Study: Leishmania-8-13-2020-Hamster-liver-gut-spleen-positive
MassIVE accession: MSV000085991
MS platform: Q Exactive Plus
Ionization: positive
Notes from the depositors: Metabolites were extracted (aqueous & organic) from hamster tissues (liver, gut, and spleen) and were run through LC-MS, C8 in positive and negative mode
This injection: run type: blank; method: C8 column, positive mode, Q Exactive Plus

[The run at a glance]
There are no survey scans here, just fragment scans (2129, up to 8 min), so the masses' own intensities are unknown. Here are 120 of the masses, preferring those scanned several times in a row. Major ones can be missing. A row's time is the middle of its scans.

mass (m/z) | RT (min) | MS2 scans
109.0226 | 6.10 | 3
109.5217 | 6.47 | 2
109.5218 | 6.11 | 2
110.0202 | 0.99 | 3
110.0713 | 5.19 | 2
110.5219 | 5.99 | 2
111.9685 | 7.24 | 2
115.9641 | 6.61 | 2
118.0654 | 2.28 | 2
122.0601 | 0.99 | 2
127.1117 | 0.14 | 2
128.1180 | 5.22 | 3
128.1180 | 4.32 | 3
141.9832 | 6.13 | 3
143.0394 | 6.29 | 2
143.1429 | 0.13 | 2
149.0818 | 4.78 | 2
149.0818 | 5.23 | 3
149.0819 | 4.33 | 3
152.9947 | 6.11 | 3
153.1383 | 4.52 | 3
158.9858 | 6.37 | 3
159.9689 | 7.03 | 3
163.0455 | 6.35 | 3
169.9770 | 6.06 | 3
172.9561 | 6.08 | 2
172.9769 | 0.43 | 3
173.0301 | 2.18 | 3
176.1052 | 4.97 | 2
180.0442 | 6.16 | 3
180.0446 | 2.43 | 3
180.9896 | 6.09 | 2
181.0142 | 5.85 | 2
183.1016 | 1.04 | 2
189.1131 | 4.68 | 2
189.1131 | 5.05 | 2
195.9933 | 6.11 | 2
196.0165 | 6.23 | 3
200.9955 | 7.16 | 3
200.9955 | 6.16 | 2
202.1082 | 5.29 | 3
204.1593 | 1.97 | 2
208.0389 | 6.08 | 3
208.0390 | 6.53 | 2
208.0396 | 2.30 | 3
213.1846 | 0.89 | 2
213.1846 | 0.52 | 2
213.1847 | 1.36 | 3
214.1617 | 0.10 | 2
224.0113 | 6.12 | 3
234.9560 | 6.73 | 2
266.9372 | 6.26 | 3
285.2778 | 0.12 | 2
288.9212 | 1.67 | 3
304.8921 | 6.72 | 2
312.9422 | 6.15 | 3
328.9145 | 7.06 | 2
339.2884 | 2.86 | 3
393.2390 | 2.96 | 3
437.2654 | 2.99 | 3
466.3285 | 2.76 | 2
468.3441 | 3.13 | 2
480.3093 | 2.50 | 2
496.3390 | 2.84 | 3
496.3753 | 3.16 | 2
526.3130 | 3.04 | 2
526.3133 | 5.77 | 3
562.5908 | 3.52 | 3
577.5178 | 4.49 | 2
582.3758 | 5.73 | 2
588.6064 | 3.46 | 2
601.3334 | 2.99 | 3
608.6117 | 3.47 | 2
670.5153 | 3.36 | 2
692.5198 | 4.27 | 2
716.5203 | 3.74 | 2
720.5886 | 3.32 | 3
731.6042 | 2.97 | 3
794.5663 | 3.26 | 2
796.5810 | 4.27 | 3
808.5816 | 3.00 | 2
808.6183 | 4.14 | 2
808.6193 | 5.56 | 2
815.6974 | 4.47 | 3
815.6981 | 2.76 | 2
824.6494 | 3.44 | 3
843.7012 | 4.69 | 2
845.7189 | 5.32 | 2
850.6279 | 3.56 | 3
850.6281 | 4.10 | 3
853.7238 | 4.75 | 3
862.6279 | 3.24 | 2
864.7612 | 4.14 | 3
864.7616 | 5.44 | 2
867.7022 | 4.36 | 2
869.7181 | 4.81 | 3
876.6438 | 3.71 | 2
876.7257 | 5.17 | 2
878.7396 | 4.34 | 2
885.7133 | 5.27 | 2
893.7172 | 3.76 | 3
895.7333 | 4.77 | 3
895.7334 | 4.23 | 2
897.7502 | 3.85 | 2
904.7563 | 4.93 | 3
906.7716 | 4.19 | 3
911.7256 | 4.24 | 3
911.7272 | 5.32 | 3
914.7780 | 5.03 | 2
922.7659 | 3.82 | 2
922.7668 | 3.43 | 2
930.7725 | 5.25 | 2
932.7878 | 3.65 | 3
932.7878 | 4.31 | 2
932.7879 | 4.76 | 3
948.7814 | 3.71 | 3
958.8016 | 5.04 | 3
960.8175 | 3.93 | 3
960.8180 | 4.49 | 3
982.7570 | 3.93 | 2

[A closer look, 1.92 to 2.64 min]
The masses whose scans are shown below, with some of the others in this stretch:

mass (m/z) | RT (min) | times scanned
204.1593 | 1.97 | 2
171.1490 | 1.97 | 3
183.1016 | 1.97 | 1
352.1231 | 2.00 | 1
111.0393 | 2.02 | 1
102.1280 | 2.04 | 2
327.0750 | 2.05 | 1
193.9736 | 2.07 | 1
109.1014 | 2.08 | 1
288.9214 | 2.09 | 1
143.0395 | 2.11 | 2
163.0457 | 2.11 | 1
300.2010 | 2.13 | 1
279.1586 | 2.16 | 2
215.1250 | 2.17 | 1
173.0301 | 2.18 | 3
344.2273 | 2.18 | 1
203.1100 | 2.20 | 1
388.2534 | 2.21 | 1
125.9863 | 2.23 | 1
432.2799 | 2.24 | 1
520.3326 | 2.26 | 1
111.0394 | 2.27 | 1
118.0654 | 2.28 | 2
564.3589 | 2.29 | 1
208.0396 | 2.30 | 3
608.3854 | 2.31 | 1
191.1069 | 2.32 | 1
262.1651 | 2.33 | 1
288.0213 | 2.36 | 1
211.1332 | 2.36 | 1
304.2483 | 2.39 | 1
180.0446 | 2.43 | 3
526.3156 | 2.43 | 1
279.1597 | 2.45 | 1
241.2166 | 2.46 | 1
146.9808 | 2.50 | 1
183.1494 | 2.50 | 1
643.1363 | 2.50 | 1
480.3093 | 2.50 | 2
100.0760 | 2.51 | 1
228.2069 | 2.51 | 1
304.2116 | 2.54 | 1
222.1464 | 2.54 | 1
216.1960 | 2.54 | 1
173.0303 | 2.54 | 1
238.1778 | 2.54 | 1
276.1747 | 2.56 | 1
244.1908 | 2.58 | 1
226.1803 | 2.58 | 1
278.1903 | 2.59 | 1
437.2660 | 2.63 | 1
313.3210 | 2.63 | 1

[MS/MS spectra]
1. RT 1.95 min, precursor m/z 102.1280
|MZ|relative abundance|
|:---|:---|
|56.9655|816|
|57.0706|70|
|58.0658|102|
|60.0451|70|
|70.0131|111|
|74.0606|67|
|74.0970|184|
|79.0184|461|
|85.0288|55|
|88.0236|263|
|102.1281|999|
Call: The ion is C6H16N+. A better scan would help confirm this. Some main peaks are unassigned, so the spectrum may be mixed.

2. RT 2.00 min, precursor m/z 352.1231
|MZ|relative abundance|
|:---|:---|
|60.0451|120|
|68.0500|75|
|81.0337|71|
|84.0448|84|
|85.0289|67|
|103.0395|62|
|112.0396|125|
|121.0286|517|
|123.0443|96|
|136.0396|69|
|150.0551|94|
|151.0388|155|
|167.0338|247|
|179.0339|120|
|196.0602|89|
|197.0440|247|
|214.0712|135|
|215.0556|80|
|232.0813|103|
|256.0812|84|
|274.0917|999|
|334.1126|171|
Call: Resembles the [M+H]+ spectrum of Aceneuramic acid (CC(=O)NC(C(O)CC(=O)C(=O)O)C(O)C(O)C(O)CO, m/z 310.1133); the precursor differs by +C2H2O. 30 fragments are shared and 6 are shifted. Formula C13H21NO10, [M+H]+. Reads as an acetyl group added.
Assigned peaks: 60.0451: C2H6NO+; 68.0500: C4H6N+; 81.0337: C5H5O+; 84.0448: C4H6NO+; 85.0289: C4H5O2+; 103.0395: C4H7O3+; 112.0396: C5H6NO2+; 121.0286: C7H5O2+; 123.0443: C7H7O2+; 136.0396: C7H6NO2+; 150.0551: C8H8NO2+; 151.0388: C8H7O3+; 167.0338: C8H7O4+; 179.0339: C9H7O4+; 214.0712: C9H12NO5+; 215.0556: C9H11O6+; 232.0813: C9H14NO6+; 256.0812: C11H14NO6+; 274.0917: C11H16NO7+

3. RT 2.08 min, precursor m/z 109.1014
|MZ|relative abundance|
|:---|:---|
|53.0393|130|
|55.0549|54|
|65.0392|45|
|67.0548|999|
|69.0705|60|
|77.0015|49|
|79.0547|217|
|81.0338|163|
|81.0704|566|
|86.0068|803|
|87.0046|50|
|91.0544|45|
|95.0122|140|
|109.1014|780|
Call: Tentative composition C8H13+.
Assigned peaks: 53.0393: C4H5+; 55.0549: C4H7+; 65.0392: C5H5+; 67.0548: C5H7+; 69.0705: C5H9+; 79.0547: C6H7+; 81.0704: C6H9+; 109.1014: C8H13+ (precursor)

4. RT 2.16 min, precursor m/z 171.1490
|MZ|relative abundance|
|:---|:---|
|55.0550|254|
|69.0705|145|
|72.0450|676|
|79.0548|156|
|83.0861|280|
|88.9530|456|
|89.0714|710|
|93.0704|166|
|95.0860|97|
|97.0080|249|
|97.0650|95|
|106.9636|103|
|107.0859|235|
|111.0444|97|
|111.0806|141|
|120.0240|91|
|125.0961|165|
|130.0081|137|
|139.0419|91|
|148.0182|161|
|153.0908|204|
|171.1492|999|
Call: Ion C9H19N2O+, likely [M+H]+ of C9H18N2O; structure open.
Assigned peaks: 55.0550: C4H7+; 69.0705: C5H9+; 72.0450: C3H6NO+; 79.0548: C6H7+; 83.0861: C6H11+; 89.0714: C3H9N2O+; 93.0704: C7H9+; 95.0860: C7H11+; 97.0650: C6H9O+; 107.0859: C8H11+; 111.0806: C7H11O+; 125.0961: C8H13O+; 171.1492: C9H19N2O+ (precursor)

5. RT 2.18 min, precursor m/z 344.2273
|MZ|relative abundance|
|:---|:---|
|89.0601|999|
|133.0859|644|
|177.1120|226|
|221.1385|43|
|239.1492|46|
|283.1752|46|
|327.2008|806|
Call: Best structure, with high confidence: heptaethylene glycol, OCCOCCOCCOCCOCCOCCOCCO (C14H30O8, [M+NH4]+).
Structure candidates for C14H30O8 [M+NH4]+, most likely first: heptaethylene glycol, OCCOCCOCCOCCOCCOCCOCCO 95%; not listed 5%
Assigned peaks: 89.0601: C4H9O2+ from *CCOCCO; 133.0859: C6H13O3+ from *CCOCCOCCO; 177.1120: C8H17O4+ from *CCOCCOCCOCCO; 239.1492: C10H23O6+ from *OCCOCCOCCOCCOCCO; 283.1752: C12H27O7+ from *OCCOCCOCCOCCOCCOCCO

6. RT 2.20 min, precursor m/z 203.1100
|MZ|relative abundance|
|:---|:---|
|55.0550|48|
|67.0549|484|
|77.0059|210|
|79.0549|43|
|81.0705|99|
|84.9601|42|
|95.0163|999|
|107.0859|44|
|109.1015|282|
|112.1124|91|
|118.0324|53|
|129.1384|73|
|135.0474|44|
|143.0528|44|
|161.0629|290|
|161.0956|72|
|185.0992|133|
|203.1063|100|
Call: The ion is C10H19O2S+.
Assigned peaks: 55.0550: C4H7+; 67.0549: C5H7+; 77.0059: C2H5OS+; 79.0549: C6H7+; 81.0705: C6H9+; 95.0163: C2H7O2S+; 107.0859: C8H11+; 109.1015: C8H13+; 135.0474: C5H11O2S+; 143.0528: C7H11OS+; 161.0629: C7H13O2S+; 185.0992: C10H17OS+

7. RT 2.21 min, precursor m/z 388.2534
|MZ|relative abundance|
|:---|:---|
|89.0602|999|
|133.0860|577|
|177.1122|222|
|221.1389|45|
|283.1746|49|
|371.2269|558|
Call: Best structure, with high confidence: Octaethylene glycol, OCCOCCOCCOCCOCCOCCOCCOCCO (C16H34O9, [M+NH4]+).
Structure candidates for C16H34O9 [M+NH4]+, most likely first: Octaethylene glycol, OCCOCCOCCOCCOCCOCCOCCOCCO 92%; not listed 8%
Assigned peaks: 89.0602: C4H9O2+ from *CCOCCO; 133.0860: C6H13O3+ from *CCOCCOCCO; 177.1122: C8H17O4+ from *CCOCCOCCOCCO

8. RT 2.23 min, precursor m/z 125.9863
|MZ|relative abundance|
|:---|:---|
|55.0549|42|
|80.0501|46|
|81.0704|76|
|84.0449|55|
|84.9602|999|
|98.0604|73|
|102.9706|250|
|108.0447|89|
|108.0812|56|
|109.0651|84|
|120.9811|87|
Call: Probably not a sample metabolite as such: calcium adduct ion, CaC3H4NO2+.

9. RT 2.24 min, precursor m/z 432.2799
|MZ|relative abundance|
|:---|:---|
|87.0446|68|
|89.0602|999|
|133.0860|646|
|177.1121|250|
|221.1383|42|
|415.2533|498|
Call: Likely Nonaethylene glycol, OCCOCCOCCOCCOCCOCCOCCOCCOCCO (C18H38O10, [M+NH4]+). Likely class: Organooxygen compounds.
Structure candidates for C18H38O10 [M+NH4]+, most likely first: Nonaethylene glycol, OCCOCCOCCOCCOCCOCCOCCOCCOCCO 88%; not listed 12%
Assigned peaks: 87.0446: C4H7O2+; 89.0602: C4H9O2+ from *CCOCCO; 133.0860: C6H13O3+ from *CCOCCOCCO; 177.1121: C8H17O4+ from *CCOCCOCCOCCO; 221.1383: C10H21O5+ from *CCOCCOCCOCCOCCO; 415.2533: C18H39O10+

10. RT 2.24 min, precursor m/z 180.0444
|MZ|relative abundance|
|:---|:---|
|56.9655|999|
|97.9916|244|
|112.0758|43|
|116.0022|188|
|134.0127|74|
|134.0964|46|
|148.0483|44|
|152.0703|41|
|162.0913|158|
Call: Probably not a sample metabolite as such: calcium adduct ion, CaC6H10N3O+.

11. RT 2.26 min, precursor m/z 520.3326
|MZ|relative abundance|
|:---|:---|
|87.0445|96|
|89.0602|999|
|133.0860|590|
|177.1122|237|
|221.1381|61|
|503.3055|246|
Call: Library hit: undecaethylene glycol; C22H46O12; [M+NH4]+; OCCOCCOCCOCCOCCOCCOCCOCCOCCOCCOCCO.
Assigned peaks: 87.0445: C4H7O2+; 89.0602: C4H9O2+ from *CCOCCO; 133.0860: C6H13O3+ from *CCOCCOCCO; 177.1122: C8H17O4+ from *CCOCCOCCOCCO; 221.1381: C10H21O5+ from *CCOCCOCCOCCOCCO; 503.3055: C22H47O12+

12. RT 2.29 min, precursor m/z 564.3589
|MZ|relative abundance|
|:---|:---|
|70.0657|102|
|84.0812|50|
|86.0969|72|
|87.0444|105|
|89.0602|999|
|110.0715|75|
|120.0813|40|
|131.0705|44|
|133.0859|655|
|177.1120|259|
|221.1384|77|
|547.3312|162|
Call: The ion is C24H54NO13+. Likely class: Organooxygen compounds.
Assigned peaks: 87.0444: C4H7O2+; 89.0602: C4H9O2+; 131.0705: C6H11O3+; 133.0859: C6H13O3+; 177.1120: C8H17O4+; 221.1384: C10H21O5+

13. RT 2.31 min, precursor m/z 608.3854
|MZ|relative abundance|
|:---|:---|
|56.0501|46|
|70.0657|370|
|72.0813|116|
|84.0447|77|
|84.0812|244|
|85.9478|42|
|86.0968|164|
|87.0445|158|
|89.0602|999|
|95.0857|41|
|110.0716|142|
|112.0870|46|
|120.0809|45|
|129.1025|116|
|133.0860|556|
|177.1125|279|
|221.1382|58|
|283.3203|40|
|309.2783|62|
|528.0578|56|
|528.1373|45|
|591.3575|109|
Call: The ion is C26H58NO14+.
Assigned peaks: 87.0445: C4H7O2+; 89.0602: C4H9O2+; 95.0857: C7H11+; 133.0860: C6H13O3+; 177.1125: C8H17O4+; 221.1382: C10H21O5+

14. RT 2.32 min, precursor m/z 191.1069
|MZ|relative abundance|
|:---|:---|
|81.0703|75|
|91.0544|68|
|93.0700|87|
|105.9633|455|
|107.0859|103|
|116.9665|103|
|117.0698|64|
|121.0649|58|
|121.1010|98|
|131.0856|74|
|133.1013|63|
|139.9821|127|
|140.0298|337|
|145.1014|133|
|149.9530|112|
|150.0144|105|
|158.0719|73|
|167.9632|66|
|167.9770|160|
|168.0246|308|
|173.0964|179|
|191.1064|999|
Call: The ion is C12H15O2+. May be an in-source fragment. Some main peaks are unassigned, so the spectrum may be mixed.

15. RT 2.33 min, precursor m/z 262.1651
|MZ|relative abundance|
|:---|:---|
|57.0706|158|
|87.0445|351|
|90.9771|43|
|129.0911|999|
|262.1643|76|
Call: Candidate ion formulas, none certain: C12H24NO5+ 0.58. If C12H24NO5+: fragment formulas: 129.0911 C7H13O2+, 87.0445 C4H7O2+, 57.0706 C4H9+.

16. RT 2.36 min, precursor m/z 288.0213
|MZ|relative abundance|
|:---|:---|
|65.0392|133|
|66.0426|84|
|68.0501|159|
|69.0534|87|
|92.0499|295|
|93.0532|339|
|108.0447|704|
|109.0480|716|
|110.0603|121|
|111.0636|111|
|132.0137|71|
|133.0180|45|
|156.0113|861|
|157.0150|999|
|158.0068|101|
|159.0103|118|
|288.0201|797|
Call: Tentative composition C10H11ClN3O3S+. A better scan would help confirm this.
Assigned peaks: 65.0392: C5H5+; 68.0501: C4H6N+; 92.0499: C6H6N+; 108.0447: C6H6NO+; 110.0603: C6H8NO+; 156.0113: C6H6NO2S+; 159.0103: C4H5N3O2S+•; 288.0201: C10H11ClN3O3S+ (precursor)

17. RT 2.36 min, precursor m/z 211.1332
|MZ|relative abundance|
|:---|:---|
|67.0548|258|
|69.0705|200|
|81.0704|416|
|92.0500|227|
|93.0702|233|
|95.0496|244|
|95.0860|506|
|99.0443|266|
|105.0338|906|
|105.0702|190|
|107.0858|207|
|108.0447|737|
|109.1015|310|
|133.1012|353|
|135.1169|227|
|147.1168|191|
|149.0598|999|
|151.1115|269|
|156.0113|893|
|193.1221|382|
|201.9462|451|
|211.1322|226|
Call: Ion C12H19O3+, likely [M+H]+ of C12H18O3; structure open.
Structure candidates for C12H18O3 [M+H]+, most likely first: Jasmonic acid, CCC=CCC1C(=O)CCC1CC(=O)O 16%; not listed 84%
Assigned peaks: 67.0548: C5H7+; 69.0705: C5H9+; 81.0704: C6H9+; 93.0702: C7H9+; 95.0496: C6H7O+; 95.0860: C7H11+; 99.0443: C5H7O2+; 105.0338: C7H5O+; 105.0702: C8H9+; 107.0858: C8H11+; 109.1015: C8H13+; 133.1012: C10H13+; 135.1169: C10H15+; 147.1168: C11H15+; 149.0598: C9H9O2+; 151.1115: C10H15O+; 193.1221: C12H17O2+; 211.1322: C12H19O3+ (precursor)

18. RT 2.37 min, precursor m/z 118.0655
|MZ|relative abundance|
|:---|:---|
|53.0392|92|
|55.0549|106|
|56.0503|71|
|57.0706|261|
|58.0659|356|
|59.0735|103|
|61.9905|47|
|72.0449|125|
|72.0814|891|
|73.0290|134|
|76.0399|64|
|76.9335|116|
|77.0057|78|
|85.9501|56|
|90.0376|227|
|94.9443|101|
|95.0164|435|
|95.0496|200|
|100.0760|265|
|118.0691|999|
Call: Fragments with one fitting formula: 56.0503 C3H6N+.

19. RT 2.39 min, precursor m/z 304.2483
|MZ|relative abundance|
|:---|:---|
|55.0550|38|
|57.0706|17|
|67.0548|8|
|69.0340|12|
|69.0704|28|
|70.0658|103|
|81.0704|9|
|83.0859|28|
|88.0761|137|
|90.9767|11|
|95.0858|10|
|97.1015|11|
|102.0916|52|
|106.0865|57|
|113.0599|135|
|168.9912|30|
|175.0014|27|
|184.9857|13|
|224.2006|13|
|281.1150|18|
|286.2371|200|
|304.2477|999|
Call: The ion is C16H34NO4+.
Assigned peaks: 55.0550: C4H7+; 57.0706: C4H9+; 67.0548: C5H7+; 69.0340: C4H5O+; 69.0704: C5H9+; 81.0704: C6H9+; 83.0859: C6H11+; 95.0858: C7H11+; 97.1015: C7H13+; 113.0599: C6H9O2+; 224.2006: C14H26NO+; 304.2477: C16H34NO4+ (precursor)

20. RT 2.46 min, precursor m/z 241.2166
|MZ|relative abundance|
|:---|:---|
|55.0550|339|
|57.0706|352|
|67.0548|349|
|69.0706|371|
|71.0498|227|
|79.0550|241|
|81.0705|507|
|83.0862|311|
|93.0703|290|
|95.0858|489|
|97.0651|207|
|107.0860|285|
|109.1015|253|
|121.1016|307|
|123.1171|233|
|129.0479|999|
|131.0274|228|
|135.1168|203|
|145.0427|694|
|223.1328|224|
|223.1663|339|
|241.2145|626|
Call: Tentative composition C15H29O2+.
Assigned peaks: 55.0550: C4H7+; 57.0706: C4H9+; 67.0548: C5H7+; 69.0706: C5H9+; 71.0498: C4H7O+; 79.0550: C6H7+; 81.0705: C6H9+; 83.0862: C6H11+; 93.0703: C7H9+; 95.0858: C7H11+; 97.0651: C6H9O+; 107.0860: C8H11+; 109.1015: C8H13+; 121.1016: C9H13+; 123.1171: C9H15+; 241.2145: C15H29O2+ (precursor)

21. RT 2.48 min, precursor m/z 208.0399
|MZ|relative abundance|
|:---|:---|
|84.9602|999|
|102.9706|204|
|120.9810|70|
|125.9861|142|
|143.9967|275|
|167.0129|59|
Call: Probably not a sample metabolite as such: calcium adduct ion, CaC7H10N3O2+.

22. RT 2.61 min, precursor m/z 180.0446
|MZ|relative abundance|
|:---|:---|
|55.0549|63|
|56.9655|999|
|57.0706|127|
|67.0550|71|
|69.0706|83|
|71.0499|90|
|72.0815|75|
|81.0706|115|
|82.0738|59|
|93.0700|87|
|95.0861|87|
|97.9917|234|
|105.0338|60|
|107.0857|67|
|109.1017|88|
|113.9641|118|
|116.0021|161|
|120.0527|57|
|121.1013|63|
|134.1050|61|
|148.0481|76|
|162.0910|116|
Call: Probably not a sample metabolite as such: calcium adduct ion, CaC6H10N3O+. A better scan would help confirm this.

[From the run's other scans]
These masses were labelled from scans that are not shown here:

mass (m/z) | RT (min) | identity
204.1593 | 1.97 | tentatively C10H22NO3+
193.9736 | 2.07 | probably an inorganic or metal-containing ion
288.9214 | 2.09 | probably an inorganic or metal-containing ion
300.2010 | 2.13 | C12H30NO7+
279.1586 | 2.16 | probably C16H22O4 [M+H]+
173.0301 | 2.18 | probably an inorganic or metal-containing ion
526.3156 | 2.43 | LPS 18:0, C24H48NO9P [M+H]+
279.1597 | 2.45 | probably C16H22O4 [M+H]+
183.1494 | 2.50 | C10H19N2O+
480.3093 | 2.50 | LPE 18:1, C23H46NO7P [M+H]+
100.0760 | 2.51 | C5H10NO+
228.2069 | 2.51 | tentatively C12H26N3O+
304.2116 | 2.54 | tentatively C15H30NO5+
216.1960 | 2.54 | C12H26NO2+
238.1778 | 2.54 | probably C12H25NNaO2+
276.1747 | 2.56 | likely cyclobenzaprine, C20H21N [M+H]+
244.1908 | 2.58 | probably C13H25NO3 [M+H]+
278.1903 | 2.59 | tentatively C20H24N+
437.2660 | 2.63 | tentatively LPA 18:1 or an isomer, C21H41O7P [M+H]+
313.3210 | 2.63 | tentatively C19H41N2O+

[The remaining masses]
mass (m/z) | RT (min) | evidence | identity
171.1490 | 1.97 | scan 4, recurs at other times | probably C9H18N2O [M+H]+ (perhaps background, or a peak's tail)
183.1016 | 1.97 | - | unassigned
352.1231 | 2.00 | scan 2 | probably C13H21NO10 [M+H]+
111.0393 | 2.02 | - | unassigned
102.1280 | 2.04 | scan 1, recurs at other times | probably C6H16N+ (the spectrum may be mixed) (perhaps background, or a peak's tail)
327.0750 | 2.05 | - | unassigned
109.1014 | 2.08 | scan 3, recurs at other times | tentatively C8H13+ (perhaps background, or a peak's tail)
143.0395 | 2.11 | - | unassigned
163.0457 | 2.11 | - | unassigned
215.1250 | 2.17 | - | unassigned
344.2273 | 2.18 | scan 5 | heptaethylene glycol, C14H30O8 [M+NH4]+, usually a lab contaminant
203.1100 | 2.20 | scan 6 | C10H19O2S+
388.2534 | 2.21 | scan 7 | Octaethylene glycol, C16H34O9 [M+NH4]+, usually a lab contaminant
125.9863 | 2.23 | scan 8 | probably a calcium adduct ion
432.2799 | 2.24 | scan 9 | likely Nonaethylene glycol, C18H38O10 [M+NH4]+, usually a lab contaminant
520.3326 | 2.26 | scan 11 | putatively undecaethylene glycol, C22H46O12 [M+NH4]+, usually a lab contaminant
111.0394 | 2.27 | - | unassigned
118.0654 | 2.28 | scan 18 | unassigned
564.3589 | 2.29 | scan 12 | C24H54NO13+
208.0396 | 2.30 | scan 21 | probably a calcium adduct ion
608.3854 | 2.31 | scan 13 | C26H58NO14+
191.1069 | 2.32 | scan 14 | probably C12H15O2+ (the spectrum may be mixed)
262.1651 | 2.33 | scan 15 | unassigned
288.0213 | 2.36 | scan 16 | tentatively C10H11ClN3O3S+
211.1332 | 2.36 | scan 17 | probably C12H18O3 [M+H]+
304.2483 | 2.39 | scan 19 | C16H34NO4+
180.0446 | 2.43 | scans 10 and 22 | probably a calcium adduct ion
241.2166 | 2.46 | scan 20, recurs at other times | tentatively C15H29O2+ (perhaps background, or a peak's tail)
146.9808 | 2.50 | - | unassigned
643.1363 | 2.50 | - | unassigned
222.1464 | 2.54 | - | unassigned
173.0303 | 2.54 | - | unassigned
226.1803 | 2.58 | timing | probably [M+H-H2O]+ of the molecule that gives 244.1908 (C13H25NO3)

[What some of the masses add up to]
- At 2.58 min, 2 masses probably come from one molecule, C13H25NO3: 244.1908 [M+H]+ and 226.1803 [M+H-H2O]+.